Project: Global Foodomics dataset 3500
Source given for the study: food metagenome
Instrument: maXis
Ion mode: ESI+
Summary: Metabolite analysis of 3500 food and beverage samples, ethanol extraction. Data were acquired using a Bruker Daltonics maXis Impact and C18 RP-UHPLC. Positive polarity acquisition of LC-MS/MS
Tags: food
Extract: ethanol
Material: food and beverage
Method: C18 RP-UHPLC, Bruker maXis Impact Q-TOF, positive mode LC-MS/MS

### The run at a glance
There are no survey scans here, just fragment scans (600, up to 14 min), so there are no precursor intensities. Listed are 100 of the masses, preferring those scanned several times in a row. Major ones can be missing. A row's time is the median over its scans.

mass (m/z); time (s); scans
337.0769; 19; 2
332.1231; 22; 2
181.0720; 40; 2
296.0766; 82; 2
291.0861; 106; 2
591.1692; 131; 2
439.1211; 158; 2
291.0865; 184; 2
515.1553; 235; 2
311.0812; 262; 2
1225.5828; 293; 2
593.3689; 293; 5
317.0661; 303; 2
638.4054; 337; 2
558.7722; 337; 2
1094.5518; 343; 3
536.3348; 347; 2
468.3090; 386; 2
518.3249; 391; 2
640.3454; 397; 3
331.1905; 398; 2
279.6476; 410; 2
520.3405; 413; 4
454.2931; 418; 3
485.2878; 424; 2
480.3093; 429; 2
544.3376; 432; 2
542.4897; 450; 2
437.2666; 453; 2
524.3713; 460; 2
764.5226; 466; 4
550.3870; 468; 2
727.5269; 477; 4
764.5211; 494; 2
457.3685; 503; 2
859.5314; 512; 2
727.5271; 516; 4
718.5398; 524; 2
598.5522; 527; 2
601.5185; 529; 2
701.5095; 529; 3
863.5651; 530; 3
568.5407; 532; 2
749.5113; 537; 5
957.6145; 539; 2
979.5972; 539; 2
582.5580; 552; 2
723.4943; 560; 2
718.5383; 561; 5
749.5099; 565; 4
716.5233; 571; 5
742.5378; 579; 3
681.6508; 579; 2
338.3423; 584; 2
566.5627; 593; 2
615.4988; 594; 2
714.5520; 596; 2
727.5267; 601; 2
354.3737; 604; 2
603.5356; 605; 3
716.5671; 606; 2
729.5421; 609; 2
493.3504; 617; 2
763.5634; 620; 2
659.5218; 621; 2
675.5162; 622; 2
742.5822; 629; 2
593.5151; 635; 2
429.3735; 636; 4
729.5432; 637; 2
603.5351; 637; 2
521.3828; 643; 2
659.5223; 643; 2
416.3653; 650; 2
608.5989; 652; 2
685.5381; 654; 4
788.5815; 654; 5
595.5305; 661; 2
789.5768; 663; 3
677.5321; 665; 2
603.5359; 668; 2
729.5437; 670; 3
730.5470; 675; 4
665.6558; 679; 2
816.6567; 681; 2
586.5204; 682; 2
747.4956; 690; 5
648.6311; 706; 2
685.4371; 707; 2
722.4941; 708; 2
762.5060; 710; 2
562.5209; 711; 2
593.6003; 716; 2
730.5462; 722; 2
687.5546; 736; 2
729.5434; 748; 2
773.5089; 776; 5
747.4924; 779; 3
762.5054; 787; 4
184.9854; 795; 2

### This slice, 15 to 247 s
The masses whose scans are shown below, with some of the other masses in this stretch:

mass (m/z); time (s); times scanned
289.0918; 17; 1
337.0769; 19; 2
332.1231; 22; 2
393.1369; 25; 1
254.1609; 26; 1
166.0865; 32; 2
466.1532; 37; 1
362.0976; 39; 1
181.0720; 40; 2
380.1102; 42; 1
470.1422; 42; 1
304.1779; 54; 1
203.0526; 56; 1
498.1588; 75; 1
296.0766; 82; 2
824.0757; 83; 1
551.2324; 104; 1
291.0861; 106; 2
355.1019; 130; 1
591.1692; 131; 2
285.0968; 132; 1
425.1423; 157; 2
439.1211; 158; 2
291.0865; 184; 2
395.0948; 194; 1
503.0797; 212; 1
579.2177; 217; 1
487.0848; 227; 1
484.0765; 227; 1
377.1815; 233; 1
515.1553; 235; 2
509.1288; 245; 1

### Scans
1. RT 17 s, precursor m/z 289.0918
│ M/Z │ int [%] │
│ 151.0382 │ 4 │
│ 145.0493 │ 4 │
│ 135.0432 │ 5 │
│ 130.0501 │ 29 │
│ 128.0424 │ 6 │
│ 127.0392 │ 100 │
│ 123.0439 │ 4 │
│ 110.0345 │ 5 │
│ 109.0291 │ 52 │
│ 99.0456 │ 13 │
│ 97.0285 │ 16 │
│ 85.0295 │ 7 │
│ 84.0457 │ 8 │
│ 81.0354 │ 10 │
Ion formula C12H17O8+; adduct and structure open. This scan alone may not settle the call. Confidence 0.95.
Annotated peaks: m/z 85.0295 C4H5O2+; m/z 97.0285 C5H5O2+; m/z 109.0291 C6H5O2+; m/z 123.0439 C7H7O2+; m/z 127.0392 C6H7O3+; m/z 145.0493 C6H9O4+

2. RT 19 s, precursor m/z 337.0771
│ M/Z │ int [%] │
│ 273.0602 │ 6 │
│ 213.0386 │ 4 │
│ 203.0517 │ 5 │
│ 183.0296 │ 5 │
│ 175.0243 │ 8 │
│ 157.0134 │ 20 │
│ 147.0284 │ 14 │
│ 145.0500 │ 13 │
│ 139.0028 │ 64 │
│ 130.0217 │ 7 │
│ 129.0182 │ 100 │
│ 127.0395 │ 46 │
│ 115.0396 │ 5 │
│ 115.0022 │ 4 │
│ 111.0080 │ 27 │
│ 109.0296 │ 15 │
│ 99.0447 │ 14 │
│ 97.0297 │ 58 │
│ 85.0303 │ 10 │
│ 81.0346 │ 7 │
Ion formula C12H17O11+; adduct and structure open. Confidence 0.99.
Annotated peaks: m/z 81.0346 C5H5O+; m/z 99.0447 C5H7O2+; m/z 109.0296 C6H5O2+; m/z 111.0080 C5H3O3+; m/z 115.0022 C4H3O4+; m/z 115.0396 C5H7O3+; m/z 127.0395 C6H7O3+; m/z 129.0182 C5H5O4+; m/z 145.0500 C6H9O4+; m/z 147.0284 C5H7O5+; m/z 157.0134 C6H5O5+; m/z 175.0243 C6H7O6+; m/z 183.0296 C8H7O5+; m/z 273.0602 C11H13O8+ (loss of CH2O2 + H2O)

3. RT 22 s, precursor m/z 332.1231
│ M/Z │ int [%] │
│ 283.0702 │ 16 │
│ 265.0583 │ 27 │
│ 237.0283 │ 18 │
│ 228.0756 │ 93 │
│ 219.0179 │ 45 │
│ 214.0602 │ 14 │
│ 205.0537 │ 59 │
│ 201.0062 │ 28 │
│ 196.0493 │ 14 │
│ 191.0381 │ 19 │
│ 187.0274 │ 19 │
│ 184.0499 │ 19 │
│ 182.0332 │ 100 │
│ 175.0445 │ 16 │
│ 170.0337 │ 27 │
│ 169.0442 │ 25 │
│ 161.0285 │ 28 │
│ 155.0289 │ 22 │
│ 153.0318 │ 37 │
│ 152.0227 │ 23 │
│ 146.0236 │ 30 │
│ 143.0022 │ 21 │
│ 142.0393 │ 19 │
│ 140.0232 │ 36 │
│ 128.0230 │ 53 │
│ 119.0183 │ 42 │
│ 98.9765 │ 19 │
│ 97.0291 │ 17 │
Low-mass fragments fit 97.0291 C5H5O2+. No confident formula. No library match.

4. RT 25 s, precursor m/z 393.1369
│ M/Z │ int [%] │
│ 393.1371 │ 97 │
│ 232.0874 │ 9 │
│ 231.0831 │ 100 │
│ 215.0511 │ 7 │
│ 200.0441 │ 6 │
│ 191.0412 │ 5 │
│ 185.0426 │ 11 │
Tentative composition C14H26NaO11+. This scan alone may not settle the call.

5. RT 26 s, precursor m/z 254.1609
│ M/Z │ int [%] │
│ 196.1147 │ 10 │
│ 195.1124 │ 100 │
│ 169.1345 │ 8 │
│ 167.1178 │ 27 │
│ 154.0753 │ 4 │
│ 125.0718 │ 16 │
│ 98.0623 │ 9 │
[M+H]+ of C11H19N5O2; a weak lead is Verpacamide A, NC(N)=NCCCC1NC(=O)C2CCCN2C1=O or something close to it. Confidence 0.68. Likely class: Carboxylic acids and derivatives.
Annotated peaks: m/z 125.0718 C6H9N2O+; m/z 167.1178 C9H15N2O+ (loss of C2H5N3O); m/z 169.1345 C9H17N2O+ (loss of C2H3N3O); m/z 195.1124 C10H15N2O2+ (loss of CH5N3)

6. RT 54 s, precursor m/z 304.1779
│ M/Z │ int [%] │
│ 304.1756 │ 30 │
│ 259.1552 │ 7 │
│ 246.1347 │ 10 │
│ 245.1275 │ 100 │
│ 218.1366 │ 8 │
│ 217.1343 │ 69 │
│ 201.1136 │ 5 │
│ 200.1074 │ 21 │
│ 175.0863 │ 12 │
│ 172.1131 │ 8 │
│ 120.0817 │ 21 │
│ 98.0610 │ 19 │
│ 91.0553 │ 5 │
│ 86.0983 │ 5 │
[M+H]+ of C15H21N5O2; probably N=C(N)NCCCC1NC(=O)C(Cc2ccccc2)NC1=O or a near isomer. Confidence 0.74. Likely class: Carboxylic acids and derivatives.
Annotated peaks: m/z 91.0553 C7H7+; m/z 98.0610 C5H8NO+; m/z 120.0817 C8H10N+; m/z 172.1131 C12H14N+; m/z 175.0863 C10H11N2O+; m/z 200.1074 C13H14NO+; m/z 217.1343 C13H17N2O+ (loss of C2H5N3O); m/z 245.1275 C12H15N5O+•; m/z 246.1347 C12H16N5O+ (loss of C3H6O); m/z 259.1552 C14H19N4O+ (loss of CH3NO); m/z 304.1756 C15H22N5O2+ (precursor)

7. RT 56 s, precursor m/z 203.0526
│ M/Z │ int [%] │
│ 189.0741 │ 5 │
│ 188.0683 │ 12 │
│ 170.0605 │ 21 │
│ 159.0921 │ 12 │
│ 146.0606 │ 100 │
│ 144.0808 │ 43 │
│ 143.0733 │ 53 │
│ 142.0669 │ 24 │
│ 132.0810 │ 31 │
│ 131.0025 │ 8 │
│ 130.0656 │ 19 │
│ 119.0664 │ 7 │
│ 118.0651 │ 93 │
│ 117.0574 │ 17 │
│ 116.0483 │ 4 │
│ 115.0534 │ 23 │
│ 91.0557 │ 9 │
Low-mass fragments fit 130.0656 C9H8N+. No confident formula. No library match.

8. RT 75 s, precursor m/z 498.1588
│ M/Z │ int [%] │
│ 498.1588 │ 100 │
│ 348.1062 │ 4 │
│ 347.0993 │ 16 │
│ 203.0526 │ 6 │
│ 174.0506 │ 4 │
Likely formula C20H29NO12 ([M+Na]+, ion C20H29NNaO12+). Confidence 0.85.
Annotated peaks: m/z 203.0526 C6H12NaO6+; m/z 347.0993 C15H18NNaO7+•; m/z 348.1062 C15H19NNaO7+; m/z 498.1588 C20H29NNaO12+ (precursor)
Candidates for C20H29NO12 [M+Na]+, with the chance of each: NC(=O)C(OC1OC(COC2OC(CO)C(O)C(O)C2O)C(O)C(O)C1O)c1ccccc1, p=24%; not listed, p=76%

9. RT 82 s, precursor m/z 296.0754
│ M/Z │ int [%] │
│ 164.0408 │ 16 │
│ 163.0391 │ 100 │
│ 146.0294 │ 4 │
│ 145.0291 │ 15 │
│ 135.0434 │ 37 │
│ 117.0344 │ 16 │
Ion formula C13H14NO7+; adduct and structure open. Confidence 1.00.
Annotated peaks: m/z 117.0344 C8H5O+; m/z 135.0434 C8H7O2+; m/z 145.0291 C9H5O2+; m/z 163.0391 C9H7O3+

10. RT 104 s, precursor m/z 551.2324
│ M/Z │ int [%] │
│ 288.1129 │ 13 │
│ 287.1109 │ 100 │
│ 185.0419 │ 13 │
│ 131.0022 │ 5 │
Tentative composition C22H40NaO14+. Confidence 0.70.
Annotated peaks: m/z 185.0419 C6H10NaO5+; m/z 287.1109 C11H20NaO7+

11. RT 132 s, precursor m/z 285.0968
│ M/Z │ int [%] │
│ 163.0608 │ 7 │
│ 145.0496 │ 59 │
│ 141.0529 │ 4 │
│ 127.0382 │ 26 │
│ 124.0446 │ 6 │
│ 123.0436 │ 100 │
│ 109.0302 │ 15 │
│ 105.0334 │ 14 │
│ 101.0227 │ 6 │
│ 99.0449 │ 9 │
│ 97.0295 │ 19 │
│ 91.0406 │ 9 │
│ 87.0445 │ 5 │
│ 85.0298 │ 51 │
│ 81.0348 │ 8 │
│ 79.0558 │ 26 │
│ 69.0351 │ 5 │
Tentative composition C13H17O7+. This ion alone may not settle the call. Confidence 0.59.
Annotated peaks: m/z 87.0445 C4H7O2+; m/z 97.0295 C5H5O2+; m/z 99.0449 C5H7O2+; m/z 101.0227 C4H5O3+; m/z 105.0334 C7H5O+; m/z 123.0436 C7H7O2+; m/z 127.0382 C6H7O3+; m/z 145.0496 C6H9O4+; m/z 163.0608 C6H11O5+

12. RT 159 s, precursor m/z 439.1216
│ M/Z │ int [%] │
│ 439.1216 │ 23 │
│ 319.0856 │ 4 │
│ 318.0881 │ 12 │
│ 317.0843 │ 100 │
[M+Na]+ of C18H24O11; a weak lead is O=C(OC1OC(COC2OCC(O)C(O)C2O)C(O)C(O)C1O)c1ccccc1 or something close to it. Confidence 0.51. Likely class: Organooxygen compounds.
Annotated peaks: m/z 317.0843 C11H18NaO9+; m/z 439.1216 C18H24NaO11+ (precursor)
Candidates for C18H24O11 [M+Na]+, with the chance of each: O=C(OC1OC(COC2OCC(O)C(O)C2O)C(O)C(O)C1O)c1ccccc1, p=31%; Paeonicluside, O=Cc1ccccc1OC1OC(COC2OCC(O)C(O)C2O)C(O)C(O)C1O, p=5%; O=C(OC1OC(COC2OCC(O)(CO)C2O)C(O)C(O)C1O)c1ccccc1 (in silico), p=4%; not listed, p=60%

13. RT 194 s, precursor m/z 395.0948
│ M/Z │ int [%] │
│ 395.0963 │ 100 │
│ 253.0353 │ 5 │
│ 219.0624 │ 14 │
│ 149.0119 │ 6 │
Tentative composition C16H20NaO10+. Confidence 0.90.
Annotated peaks: m/z 219.0624 C10H12NaO4+; m/z 253.0353 C11H9O7+; m/z 395.0963 C16H20NaO10+ (precursor)
Candidates for C16H20O10 [M+Na]+, with the chance of each: COc1cc(OC2OC(C(=O)O)C(O)C(O)C2O)c(C)c(O)c1C(C)=O, p=10%; not listed, p=90%

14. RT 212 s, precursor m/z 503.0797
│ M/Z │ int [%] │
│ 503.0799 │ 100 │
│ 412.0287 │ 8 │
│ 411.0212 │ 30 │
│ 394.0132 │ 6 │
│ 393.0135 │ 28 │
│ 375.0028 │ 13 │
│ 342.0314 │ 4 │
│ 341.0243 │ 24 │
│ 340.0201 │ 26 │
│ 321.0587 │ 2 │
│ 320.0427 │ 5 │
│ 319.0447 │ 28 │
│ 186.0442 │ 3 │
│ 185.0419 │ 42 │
[M+Na]+ of C21H20O13; probably Myricetin-3-O-galactoside, O=c1c(OC2OC(CO)C(O)C(O)C2O)c(-c2cc(O)c(O)c(O)c2)oc2cc(O)cc(O)c12 or a near isomer. Confidence 0.76. Likely class: Flavonoids.
Annotated peaks: m/z 185.0419 C6H10NaO5+; m/z 319.0447 C15H11O8+; m/z 321.0587 C13H14NaO8+; m/z 340.0201 C15H9NaO8+•; m/z 411.0212 C16H11O13+ (loss of C5H9Na); m/z 412.0287 C16H12O13+•; m/z 503.0799 C21H20NaO13+ (precursor)

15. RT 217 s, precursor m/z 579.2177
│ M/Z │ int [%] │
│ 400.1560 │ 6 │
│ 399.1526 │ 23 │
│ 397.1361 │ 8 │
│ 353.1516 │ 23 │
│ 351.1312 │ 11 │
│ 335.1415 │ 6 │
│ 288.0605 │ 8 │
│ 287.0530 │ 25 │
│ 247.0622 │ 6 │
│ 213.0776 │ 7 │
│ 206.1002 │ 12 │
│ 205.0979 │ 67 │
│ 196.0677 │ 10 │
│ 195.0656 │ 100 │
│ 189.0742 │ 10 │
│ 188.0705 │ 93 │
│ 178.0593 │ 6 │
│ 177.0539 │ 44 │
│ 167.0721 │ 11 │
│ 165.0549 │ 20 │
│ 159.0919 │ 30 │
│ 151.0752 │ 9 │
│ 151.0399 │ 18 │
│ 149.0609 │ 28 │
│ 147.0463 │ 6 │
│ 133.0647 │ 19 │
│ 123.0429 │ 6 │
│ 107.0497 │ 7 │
Likely formula C27H34N2O12 ([M+H]+, ion C27H35N2O12+). Confidence 0.96.
Annotated peaks: m/z 107.0497 C7H7O+; m/z 133.0647 C9H9O+; m/z 149.0609 C9H9O2+; m/z 151.0399 C8H7O3+; m/z 151.0752 C9H11O2+; m/z 159.0919 C10H11N2+; m/z 165.0549 C9H9O3+; m/z 188.0705 C11H10NO2+; m/z 195.0656 C10H11O4+; m/z 205.0979 C11H13N2O2+; m/z 351.1312 C17H21NO7+•; m/z 397.1361 C15H25O12+; m/z 399.1526 C18H25NO9+•

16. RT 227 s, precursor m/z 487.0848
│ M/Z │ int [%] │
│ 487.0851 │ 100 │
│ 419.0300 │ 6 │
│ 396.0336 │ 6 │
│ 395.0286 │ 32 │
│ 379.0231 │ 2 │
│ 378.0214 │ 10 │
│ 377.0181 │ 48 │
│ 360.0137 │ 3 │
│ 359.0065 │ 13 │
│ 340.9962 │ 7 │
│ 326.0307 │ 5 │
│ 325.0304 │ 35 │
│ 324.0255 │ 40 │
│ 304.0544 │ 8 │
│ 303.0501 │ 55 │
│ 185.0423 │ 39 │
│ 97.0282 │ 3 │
[M+Na]+ of C21H20O12: Hyperoside, O=c1c(OC2OC(CO)C(O)C(O)C2O)c(-c2ccc(O)c(O)c2)oc2cc(O)cc(O)c12, or an isomer much like it.

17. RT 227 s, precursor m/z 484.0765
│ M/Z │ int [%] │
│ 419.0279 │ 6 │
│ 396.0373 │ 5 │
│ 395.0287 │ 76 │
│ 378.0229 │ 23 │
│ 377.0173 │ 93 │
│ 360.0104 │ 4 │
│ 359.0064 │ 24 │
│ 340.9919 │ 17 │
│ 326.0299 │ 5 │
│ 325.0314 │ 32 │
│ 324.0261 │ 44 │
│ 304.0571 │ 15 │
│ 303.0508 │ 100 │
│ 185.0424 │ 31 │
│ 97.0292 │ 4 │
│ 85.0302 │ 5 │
Formula candidates: C13H24N3NaO11PS+ 0.17. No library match.

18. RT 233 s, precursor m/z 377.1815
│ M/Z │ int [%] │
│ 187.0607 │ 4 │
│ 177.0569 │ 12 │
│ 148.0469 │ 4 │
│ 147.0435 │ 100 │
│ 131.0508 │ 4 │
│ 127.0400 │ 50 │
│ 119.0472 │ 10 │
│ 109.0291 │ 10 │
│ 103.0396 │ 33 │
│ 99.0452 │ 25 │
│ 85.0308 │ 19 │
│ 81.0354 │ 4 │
Ion formula C17H29O9+; adduct and structure open. This scan alone may not settle the call. Confidence 0.91.
Annotated peaks: m/z 99.0452 C5H7O2+; m/z 103.0396 C4H7O3+; m/z 109.0291 C6H5O2+; m/z 127.0400 C6H7O3+; m/z 147.0435 C9H7O2+; m/z 187.0607 C8H11O5+

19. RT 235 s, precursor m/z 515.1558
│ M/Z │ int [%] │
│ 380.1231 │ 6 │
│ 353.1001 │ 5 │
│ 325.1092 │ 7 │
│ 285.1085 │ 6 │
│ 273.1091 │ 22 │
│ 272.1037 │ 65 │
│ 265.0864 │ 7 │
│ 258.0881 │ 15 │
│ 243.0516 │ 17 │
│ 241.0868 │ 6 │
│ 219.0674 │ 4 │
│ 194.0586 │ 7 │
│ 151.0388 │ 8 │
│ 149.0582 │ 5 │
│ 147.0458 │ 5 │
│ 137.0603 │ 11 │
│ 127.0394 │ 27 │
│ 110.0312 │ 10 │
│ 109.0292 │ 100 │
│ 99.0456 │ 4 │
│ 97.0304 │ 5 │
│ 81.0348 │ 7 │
Low-mass fragments fit 137.0603 C8H9O2+, 127.0394 C6H7O3+, 109.0292 C6H5O2+. No confident formula. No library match.

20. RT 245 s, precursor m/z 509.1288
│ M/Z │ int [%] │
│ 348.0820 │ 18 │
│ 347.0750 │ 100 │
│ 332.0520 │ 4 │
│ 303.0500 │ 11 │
Ion formula C23H25O13+; adduct and structure open. This scan alone may not settle the call.

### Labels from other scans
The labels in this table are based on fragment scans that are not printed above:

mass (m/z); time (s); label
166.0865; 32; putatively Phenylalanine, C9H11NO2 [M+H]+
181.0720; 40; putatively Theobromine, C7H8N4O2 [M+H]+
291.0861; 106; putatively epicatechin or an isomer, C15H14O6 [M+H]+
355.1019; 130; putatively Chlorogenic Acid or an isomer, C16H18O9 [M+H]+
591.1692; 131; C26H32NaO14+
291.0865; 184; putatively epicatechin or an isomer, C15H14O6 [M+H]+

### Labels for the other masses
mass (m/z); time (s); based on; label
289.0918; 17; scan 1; probably C12H17O8+
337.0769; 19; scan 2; C12H17O11+
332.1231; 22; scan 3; unlabelled
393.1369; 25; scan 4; tentatively C14H26NaO11+
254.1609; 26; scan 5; tentatively Verpacamide A or an isomer, C11H19N5O2 [M+H]+
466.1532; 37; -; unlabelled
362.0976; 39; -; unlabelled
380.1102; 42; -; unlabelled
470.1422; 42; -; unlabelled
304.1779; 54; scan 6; likely N=C(N)NCCCC1NC(=O)C(Cc2ccccc2)NC1=O or an isomer, C15H21N5O2 [M+H]+
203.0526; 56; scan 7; unlabelled
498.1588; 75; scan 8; probably C20H29NO12 [M+Na]+
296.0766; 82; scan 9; C13H14NO7+
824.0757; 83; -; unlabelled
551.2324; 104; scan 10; tentatively C22H40NaO14+
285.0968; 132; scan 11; tentatively C13H17O7+
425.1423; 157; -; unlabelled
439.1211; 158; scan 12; tentatively O=C(OC1OC(COC2OCC(O)C(O)C2O)C(O)C(O)C1O)c1ccccc1 or an isomer, C18H24O11 [M+Na]+
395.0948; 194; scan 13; tentatively C16H20NaO10+
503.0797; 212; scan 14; likely Myricetin-3-O-galactoside or an isomer, C21H20O13 [M+Na]+
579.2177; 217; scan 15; probably C27H34N2O12 [M+H]+
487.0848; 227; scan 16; likely Hyperoside or an isomer, C21H20O12 [M+Na]+
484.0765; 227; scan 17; unlabelled
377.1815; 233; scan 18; probably C17H29O9+
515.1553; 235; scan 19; unlabelled
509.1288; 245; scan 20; probably C23H25O13+